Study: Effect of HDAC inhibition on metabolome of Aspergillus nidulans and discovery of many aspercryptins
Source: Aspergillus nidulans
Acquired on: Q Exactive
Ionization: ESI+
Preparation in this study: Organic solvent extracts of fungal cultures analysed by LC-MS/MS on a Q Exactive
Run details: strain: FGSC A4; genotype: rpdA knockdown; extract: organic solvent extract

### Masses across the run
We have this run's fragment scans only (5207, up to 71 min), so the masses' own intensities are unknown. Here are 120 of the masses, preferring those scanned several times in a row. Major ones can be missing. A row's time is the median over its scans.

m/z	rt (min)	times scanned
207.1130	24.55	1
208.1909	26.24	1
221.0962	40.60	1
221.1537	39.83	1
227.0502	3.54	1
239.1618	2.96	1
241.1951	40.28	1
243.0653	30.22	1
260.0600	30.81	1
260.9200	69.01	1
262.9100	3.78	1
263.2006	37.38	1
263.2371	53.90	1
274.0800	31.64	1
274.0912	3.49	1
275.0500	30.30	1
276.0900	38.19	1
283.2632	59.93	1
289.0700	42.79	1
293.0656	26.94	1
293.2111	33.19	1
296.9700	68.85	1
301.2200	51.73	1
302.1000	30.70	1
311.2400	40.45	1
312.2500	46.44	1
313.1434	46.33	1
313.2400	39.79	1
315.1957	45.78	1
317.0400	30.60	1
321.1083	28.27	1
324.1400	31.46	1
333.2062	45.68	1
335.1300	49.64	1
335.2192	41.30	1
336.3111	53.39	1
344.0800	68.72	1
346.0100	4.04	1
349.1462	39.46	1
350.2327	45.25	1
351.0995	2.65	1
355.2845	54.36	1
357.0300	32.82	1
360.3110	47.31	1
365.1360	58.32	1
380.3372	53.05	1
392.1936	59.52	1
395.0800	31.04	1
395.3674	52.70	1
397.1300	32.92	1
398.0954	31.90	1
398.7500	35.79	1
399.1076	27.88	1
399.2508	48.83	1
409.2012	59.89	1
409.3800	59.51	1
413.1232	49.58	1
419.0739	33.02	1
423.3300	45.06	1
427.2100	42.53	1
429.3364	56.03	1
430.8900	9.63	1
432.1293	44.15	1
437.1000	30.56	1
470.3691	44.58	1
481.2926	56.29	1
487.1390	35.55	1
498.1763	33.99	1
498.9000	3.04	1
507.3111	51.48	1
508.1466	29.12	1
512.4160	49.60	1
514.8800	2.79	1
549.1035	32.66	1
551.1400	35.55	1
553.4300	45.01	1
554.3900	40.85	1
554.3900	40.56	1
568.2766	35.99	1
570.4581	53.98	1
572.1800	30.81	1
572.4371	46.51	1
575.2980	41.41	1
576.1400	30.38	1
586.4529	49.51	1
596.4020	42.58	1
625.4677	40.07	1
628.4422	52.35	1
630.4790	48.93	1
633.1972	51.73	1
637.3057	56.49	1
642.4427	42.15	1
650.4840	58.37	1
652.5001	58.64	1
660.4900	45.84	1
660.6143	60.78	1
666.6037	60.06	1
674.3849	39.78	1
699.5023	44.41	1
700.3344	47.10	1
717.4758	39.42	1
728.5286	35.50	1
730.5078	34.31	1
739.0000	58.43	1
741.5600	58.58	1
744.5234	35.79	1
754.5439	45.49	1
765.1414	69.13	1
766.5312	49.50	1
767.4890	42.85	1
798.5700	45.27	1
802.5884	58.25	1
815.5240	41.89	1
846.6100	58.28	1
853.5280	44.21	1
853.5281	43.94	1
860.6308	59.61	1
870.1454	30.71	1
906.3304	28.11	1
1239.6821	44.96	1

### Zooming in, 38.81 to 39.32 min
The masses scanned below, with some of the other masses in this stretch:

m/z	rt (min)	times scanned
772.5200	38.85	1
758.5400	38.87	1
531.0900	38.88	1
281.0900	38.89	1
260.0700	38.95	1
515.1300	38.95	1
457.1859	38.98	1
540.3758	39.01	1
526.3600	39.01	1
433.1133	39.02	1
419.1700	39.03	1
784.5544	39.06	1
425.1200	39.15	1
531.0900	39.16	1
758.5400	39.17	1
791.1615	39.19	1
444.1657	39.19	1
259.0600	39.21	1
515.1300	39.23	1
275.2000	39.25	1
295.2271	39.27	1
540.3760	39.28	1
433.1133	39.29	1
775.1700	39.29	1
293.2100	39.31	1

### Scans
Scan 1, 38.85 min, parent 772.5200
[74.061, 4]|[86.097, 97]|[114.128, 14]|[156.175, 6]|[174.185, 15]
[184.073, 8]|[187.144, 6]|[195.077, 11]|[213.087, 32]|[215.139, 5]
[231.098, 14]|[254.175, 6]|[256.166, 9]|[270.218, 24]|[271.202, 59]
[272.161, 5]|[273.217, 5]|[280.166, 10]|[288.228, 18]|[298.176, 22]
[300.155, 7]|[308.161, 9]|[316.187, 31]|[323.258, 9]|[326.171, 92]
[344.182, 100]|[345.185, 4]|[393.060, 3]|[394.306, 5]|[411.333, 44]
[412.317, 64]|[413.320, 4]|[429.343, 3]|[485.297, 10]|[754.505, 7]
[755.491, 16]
Fragments with one fitting formula: 174.185 C10H24NO+, 156.175 C10H22N+, 114.128 C7H16N+, 86.097 C5H12N+.

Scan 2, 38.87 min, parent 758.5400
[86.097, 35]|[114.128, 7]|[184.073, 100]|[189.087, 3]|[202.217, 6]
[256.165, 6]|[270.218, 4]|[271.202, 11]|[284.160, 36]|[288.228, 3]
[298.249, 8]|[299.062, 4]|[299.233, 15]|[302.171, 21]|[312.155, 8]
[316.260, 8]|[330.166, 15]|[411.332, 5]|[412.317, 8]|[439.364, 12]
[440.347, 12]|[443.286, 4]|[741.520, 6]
Fragments with one fitting formula: 114.128 C7H16N+, 86.097 C5H12N+.

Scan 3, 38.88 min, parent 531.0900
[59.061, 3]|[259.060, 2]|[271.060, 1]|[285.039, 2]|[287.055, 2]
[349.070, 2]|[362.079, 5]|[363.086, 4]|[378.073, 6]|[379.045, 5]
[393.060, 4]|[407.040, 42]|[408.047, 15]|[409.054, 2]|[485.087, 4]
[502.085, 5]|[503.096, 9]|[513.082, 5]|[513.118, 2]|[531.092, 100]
Mass differences fit H2O to 513.082, CO to 503.096, CH2O2 to 485.087. Fragments with one fitting formula: 59.061 C2H7N2+. Tentative formulas, best first: C23H19N2O13+ 0.27; C20H23N2O13S+ 0.11.

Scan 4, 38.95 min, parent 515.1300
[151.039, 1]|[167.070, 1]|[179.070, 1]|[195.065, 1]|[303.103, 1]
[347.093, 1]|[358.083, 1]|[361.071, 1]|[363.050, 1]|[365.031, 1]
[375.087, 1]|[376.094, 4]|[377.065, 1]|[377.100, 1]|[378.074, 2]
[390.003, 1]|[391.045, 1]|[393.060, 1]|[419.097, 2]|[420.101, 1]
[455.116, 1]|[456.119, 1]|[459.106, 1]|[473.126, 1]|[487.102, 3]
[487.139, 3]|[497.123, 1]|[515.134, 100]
Tentative formulas, best first: C27H24NaO9+ 0.40.

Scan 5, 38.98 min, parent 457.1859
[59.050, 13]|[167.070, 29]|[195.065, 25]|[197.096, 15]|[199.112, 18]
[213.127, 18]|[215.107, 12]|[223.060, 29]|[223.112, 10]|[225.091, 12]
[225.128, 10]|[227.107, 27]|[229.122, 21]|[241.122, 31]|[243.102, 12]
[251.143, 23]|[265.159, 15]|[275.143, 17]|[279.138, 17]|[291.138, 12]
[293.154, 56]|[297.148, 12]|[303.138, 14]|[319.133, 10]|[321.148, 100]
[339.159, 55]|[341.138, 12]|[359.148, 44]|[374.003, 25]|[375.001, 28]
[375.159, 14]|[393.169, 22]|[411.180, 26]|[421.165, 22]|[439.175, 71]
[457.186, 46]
Reads as calcium adduct ion (CaC16H35NO11+). Estimated probability 0.63.

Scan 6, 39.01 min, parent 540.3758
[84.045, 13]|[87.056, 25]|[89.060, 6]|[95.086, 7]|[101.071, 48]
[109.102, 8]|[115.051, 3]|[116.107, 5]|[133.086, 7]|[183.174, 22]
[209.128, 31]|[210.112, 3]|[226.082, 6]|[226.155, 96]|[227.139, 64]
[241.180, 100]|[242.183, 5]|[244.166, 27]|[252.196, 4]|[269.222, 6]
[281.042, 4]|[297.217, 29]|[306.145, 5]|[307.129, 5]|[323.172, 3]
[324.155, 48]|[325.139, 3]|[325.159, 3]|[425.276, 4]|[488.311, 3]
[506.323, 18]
[M+H]+ of C27H49N5O6; a weak lead is CCCCCCCCCCCC(=O)NC(CC(N)=O)C(=O)NC(CCC(N)=O)C(=O)NC(C=O)CC(C)C or something close to it. Estimated probability 0.57. Likely class: Carboxylic acids and derivatives.
Peak formulas, by exact mass: 425.276 = C21H37N4O5+; 324.155 = C15H22N3O5+; 297.217 = C16H29N2O3+; 269.222 = C15H29N2O2+; 244.166 = C11H22N3O3+; 241.180 = C14H25O3+; 227.139 = C11H19N2O3+; 226.155 = C11H20N3O2+; 226.082 = C9H12N3O4+; 209.128 = C11H17N2O2+; 183.174 = C12H23O+; 116.107 = C6H14NO+; 109.102 = C8H13+; 101.071 = C4H9N2O+; 95.086 = C7H11+; 87.056 = C3H7N2O+; 84.045 = C4H6NO+

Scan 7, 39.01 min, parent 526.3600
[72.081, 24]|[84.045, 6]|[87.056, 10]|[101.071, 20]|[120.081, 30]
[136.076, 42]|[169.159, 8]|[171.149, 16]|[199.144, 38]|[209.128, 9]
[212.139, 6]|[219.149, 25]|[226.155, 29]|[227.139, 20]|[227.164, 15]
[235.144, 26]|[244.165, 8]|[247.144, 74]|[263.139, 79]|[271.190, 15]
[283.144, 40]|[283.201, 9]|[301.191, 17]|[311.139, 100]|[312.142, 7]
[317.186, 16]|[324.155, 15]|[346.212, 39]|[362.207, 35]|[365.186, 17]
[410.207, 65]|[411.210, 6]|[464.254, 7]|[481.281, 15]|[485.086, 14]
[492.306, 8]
Fragments with one fitting formula: 120.081 C8H10N+, 101.071 C4H9N2O+, 87.056 C3H7N2O+, 84.045 C4H6NO+, 72.081 C4H10N+. Possible markers: 120.081 (phenylalanine immonium). Tentative formulas, best first: C26H48N5O6+ 0.09.

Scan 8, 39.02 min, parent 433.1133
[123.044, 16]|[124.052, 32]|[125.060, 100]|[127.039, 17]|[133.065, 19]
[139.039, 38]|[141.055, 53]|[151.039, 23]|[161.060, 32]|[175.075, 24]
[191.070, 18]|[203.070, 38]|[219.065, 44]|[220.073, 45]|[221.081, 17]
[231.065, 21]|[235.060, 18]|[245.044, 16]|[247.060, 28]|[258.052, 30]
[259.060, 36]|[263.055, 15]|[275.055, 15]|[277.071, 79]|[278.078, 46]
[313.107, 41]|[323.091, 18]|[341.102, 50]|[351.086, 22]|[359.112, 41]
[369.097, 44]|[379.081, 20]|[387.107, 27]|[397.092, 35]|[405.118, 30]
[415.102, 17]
Ion formula C21H21O10+; adduct and structure open. Estimated probability 0.99.
Peak formulas, by exact mass: 415.102 = C21H19O9+ loss of H2O; 405.118 = C20H21O9+ loss of CO; 397.092 = C21H17O8+ loss of 2 H2O; 387.107 = C20H19O8+ loss of CH2O2; 379.081 = C21H15O7+ loss of 3 H2O; 369.097 = C20H17O7+ loss of CH2O2 + H2O; 359.112 = C19H19O7+ loss of C2H2O3; 351.086 = C20H15O6+; 341.102 = C19H17O6+ loss of C2H4O4; 323.091 = C19H15O5+; 313.107 = C18H17O5+; 278.078 = C14H14O6+•; 277.071 = C14H13O6+; 275.055 = C14H11O6+; 263.055 = C13H11O6+; 259.060 = C14H11O5+; 258.052 = C14H10O5+•; 247.060 = C13H11O5+; 245.044 = C13H9O5+; 235.060 = C12H11O5+; 231.065 = C13H11O4+; 221.081 = C12H13O4+; 220.073 = C12H12O4+•; 219.065 = C12H11O4+; 203.070 = C12H11O3+; 191.070 = C11H11O3+; 175.075 = C11H11O2+; 161.060 = C10H9O2+; 151.039 = C8H7O3+; 141.055 = C7H9O3+; 139.039 = C7H7O3+; 133.065 = C9H9O+; 127.039 = C6H7O3+; 125.060 = C7H9O2+; 124.052 = C7H8O2+•; 123.044 = C7H7O2+

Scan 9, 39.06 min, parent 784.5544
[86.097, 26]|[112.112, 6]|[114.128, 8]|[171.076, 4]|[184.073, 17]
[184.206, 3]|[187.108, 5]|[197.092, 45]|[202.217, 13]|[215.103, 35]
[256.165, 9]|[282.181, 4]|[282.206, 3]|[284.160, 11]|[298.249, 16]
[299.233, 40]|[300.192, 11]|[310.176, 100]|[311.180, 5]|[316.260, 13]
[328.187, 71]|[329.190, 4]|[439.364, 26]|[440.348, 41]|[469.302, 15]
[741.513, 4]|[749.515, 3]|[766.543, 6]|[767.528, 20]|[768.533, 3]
Mass differences fit NH3 to 767.528. Fragments with one fitting formula: 114.128 C7H16N+, 112.112 C7H14N+, 86.097 C5H12N+.

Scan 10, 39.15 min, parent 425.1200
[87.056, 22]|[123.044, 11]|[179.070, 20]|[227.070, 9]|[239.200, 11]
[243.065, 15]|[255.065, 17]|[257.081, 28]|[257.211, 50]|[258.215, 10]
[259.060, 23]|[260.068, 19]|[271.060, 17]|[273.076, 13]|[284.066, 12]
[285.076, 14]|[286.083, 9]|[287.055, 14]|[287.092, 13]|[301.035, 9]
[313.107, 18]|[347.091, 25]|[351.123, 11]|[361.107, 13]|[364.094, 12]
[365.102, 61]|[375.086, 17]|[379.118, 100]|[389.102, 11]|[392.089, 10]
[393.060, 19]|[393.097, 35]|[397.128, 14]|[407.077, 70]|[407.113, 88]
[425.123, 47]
Ion C23H21O8+, likely [M+H]+ of C23H20O8; structure open. Estimated probability 0.80.
Peak formulas, by exact mass: 425.123 = C23H21O8+ (precursor); 407.113 = C23H19O7+ loss of H2O; 397.128 = C22H21O7+ loss of CO; 393.097 = C22H17O7+ loss of CH4O; 392.089 = C22H16O7+•; 389.102 = C23H17O6+ loss of 2 H2O; 379.118 = C22H19O6+ loss of CH2O2; 375.086 = C22H15O6+; 365.102 = C21H17O6+ loss of C2H4O2; 364.094 = C21H16O6+•; 361.107 = C22H17O5+ loss of CH2O2 + H2O; 351.123 = C21H19O5+ loss of C2H2O3; 347.091 = C21H15O5+ loss of C2H6O3; 313.107 = C18H17O5+; 301.035 = C15H9O7+; 287.092 = C16H15O5+; 287.055 = C15H11O6+; 285.076 = C16H13O5+; 273.076 = C15H13O5+; 271.060 = C15H11O5+; 260.068 = C14H12O5+•; 259.060 = C14H11O5+; 257.081 = C15H13O4+; 255.065 = C15H11O4+; 243.065 = C14H11O4+; 227.070 = C14H11O3+; 179.070 = C10H11O3+; 123.044 = C7H7O2+

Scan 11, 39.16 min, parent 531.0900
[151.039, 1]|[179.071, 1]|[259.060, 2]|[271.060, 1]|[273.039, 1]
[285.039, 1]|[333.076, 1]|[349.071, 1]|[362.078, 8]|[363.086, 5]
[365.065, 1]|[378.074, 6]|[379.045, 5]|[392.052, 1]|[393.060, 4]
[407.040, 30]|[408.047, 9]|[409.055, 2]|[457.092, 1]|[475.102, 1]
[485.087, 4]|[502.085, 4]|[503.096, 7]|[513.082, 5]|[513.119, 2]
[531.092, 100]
Mass differences fit H2O to 513.082, CO to 503.096, CH2O2 to 485.087. Tentative formulas, best first: C26H20NaO11+ 0.53; C28H19O11+ 0.32. The first would be C26H20O11 as [M+Na]+. If C26H20NaO11+: peaks explained: 513.082 C26H18NaO10+, 503.096 C25H20NaO10+, 485.087 C25H18NaO9+, 259.060 C14H11O5+.

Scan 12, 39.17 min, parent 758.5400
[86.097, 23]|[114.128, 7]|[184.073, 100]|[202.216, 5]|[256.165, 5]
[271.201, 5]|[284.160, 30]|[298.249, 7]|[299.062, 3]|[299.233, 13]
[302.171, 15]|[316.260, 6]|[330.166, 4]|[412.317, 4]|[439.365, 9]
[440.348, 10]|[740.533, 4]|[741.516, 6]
Fragments with one fitting formula: 114.128 C7H16N+, 86.097 C5H12N+.

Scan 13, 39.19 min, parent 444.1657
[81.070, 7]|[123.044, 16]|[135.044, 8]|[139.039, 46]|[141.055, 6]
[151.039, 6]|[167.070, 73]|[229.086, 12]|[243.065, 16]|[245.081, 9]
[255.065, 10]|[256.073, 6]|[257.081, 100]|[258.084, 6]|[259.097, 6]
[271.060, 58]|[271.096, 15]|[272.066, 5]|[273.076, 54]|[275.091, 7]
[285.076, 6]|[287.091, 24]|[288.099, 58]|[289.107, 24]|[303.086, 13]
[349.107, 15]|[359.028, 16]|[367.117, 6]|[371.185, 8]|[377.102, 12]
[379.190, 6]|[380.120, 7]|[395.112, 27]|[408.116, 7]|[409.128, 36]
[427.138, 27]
Ion formula C23H26NO8+; adduct and structure open. Estimated probability 1.00.
Peak formulas, by exact mass: 427.138 = C23H23O8+ loss of NH3; 409.128 = C23H21O7+ loss of H2O + NH3; 395.112 = C22H19O7+; 377.102 = C22H17O6+; 367.117 = C21H19O6+ loss of C2H7NO2; 349.107 = C21H17O5+; 303.086 = C16H15O6+; 289.107 = C16H17O5+; 288.099 = C16H16O5+•; 287.091 = C16H15O5+; 285.076 = C16H13O5+; 275.091 = C15H15O5+; 273.076 = C15H13O5+; 271.096 = C16H15O4+; 271.060 = C15H11O5+; 259.097 = C15H15O4+; 257.081 = C15H13O4+; 255.065 = C15H11O4+; 245.081 = C14H13O4+; 243.065 = C14H11O4+; 229.086 = C14H13O3+; 167.070 = C9H11O3+; 151.039 = C8H7O3+; 141.055 = C7H9O3+; 139.039 = C7H7O3+; 135.044 = C8H7O2+; 123.044 = C7H7O2+; 81.070 = C6H9+

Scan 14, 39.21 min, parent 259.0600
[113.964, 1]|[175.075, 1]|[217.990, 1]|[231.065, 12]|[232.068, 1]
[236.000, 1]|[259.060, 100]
Ion formula C14H11O5+; adduct and structure open. Estimated probability 0.97.
Peak formulas, by exact mass: 259.060 = C14H11O5+ (precursor); 231.065 = C13H11O4+ loss of CO; 175.075 = C11H11O2+ loss of C3O3

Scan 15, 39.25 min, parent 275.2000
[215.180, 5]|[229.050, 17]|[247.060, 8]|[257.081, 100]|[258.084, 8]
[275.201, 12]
Ion formula probably C18H27O2+. This ion alone may not settle the call. Some main peaks are unassigned, so the spectrum may be mixed.

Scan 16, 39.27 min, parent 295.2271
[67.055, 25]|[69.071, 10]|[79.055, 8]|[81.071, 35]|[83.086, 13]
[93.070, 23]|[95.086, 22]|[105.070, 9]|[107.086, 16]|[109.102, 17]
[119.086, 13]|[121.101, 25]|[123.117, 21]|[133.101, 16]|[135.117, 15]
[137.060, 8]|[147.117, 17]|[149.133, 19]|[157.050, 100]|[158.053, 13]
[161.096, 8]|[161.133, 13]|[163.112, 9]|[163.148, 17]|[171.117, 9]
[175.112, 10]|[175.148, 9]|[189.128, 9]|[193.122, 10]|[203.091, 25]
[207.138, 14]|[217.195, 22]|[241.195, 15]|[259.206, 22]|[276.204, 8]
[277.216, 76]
Ion formula C18H31O3+; adduct and structure open. Estimated probability 1.00.
Peak formulas, by exact mass: 277.216 = C18H29O2+ loss of H2O; 259.206 = C18H27O+ loss of 2 H2O; 241.195 = C18H25+ loss of 3 H2O; 217.195 = C16H25+ loss of C2H6O3; 207.138 = C13H19O2+ loss of C5H12O; 193.122 = C12H17O2+; 175.148 = C13H19+; 163.148 = C12H19+; 163.112 = C11H15O+; 161.133 = C12H17+; 161.096 = C11H13O+; 149.133 = C11H17+; 147.117 = C11H15+; 137.060 = C8H9O2+; 135.117 = C10H15+; 133.101 = C10H13+; 123.117 = C9H15+; 121.101 = C9H13+; 119.086 = C9H11+; 109.102 = C8H13+; 107.086 = C8H11+; 105.070 = C8H9+; 95.086 = C7H11+; 93.070 = C7H9+; 83.086 = C6H11+; 81.071 = C6H9+; 79.055 = C6H7+; 69.071 = C5H9+; 67.055 = C5H7+

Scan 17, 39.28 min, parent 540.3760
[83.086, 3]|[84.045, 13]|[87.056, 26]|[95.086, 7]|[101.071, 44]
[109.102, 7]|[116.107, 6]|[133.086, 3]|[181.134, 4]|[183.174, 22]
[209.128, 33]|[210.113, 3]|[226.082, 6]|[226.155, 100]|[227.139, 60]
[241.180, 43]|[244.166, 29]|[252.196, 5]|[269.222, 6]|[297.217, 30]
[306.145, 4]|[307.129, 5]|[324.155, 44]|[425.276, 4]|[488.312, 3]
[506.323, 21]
[M+H]+ of C27H49N5O6; a weak lead is CCCCCCCCCCCC(=O)NC(CC(N)=O)C(=O)NC(CCC(N)=O)C(=O)NC(C=O)CC(C)C or something close to it. Estimated probability 0.57. Likely class: Carboxylic acids and derivatives.
Peak formulas, by exact mass: 425.276 = C21H37N4O5+; 324.155 = C15H22N3O5+; 297.217 = C16H29N2O3+; 269.222 = C15H29N2O2+; 252.196 = C15H26NO2+; 244.166 = C11H22N3O3+; 241.180 = C14H25O3+; 227.139 = C11H19N2O3+; 226.155 = C11H20N3O2+; 226.082 = C9H12N3O4+; 209.128 = C11H17N2O2+; 183.174 = C12H23O+; 116.107 = C6H14NO+; 109.102 = C8H13+; 101.071 = C4H9N2O+; 95.086 = C7H11+; 87.056 = C3H7N2O+; 84.045 = C4H6NO+

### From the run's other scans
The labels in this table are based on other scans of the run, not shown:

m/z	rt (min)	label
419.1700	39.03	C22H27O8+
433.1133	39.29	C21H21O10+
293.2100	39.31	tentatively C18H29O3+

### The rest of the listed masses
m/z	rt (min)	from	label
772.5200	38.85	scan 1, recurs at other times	unknown (perhaps background, or a peak's tail)
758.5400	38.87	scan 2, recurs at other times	unknown (perhaps background, or a peak's tail)
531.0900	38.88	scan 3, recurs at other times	unknown (perhaps background, or a peak's tail)
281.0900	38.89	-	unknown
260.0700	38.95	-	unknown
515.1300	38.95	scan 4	unknown
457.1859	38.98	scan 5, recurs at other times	probably a calcium adduct ion (perhaps background, or a peak's tail)
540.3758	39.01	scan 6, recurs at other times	tentatively CCCCCCCCCCCC(=O)NC(CC(N)=O)C(=O)NC(CCC(N)=O)C(=O)NC(C=O)CC(C)C or an isomer, C27H49N5O6 [M+H]+ (perhaps background, or a peak's tail)
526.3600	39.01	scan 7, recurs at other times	unknown (perhaps background, or a peak's tail)
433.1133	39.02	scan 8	C21H21O10+
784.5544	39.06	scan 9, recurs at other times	unknown (perhaps background, or a peak's tail)
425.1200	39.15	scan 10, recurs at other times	probably C23H20O8 [M+H]+ (perhaps background, or a peak's tail)
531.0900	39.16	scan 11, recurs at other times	unknown (perhaps background, or a peak's tail)
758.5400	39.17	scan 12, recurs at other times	unknown (perhaps background, or a peak's tail)
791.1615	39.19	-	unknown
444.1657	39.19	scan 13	C23H26NO8+
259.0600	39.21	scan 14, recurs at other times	C14H11O5+ (perhaps background, or a peak's tail)
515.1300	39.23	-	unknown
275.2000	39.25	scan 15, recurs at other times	tentatively C18H27O2+ (the spectrum may be mixed) (perhaps background, or a peak's tail)
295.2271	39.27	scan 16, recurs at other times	C18H31O3+ (perhaps background, or a peak's tail)
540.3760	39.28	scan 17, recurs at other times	tentatively CCCCCCCCCCCC(=O)NC(CC(N)=O)C(=O)NC(CCC(N)=O)C(=O)NC(C=O)CC(C)C or an isomer, C27H49N5O6 [M+H]+ (perhaps background, or a peak's tail)
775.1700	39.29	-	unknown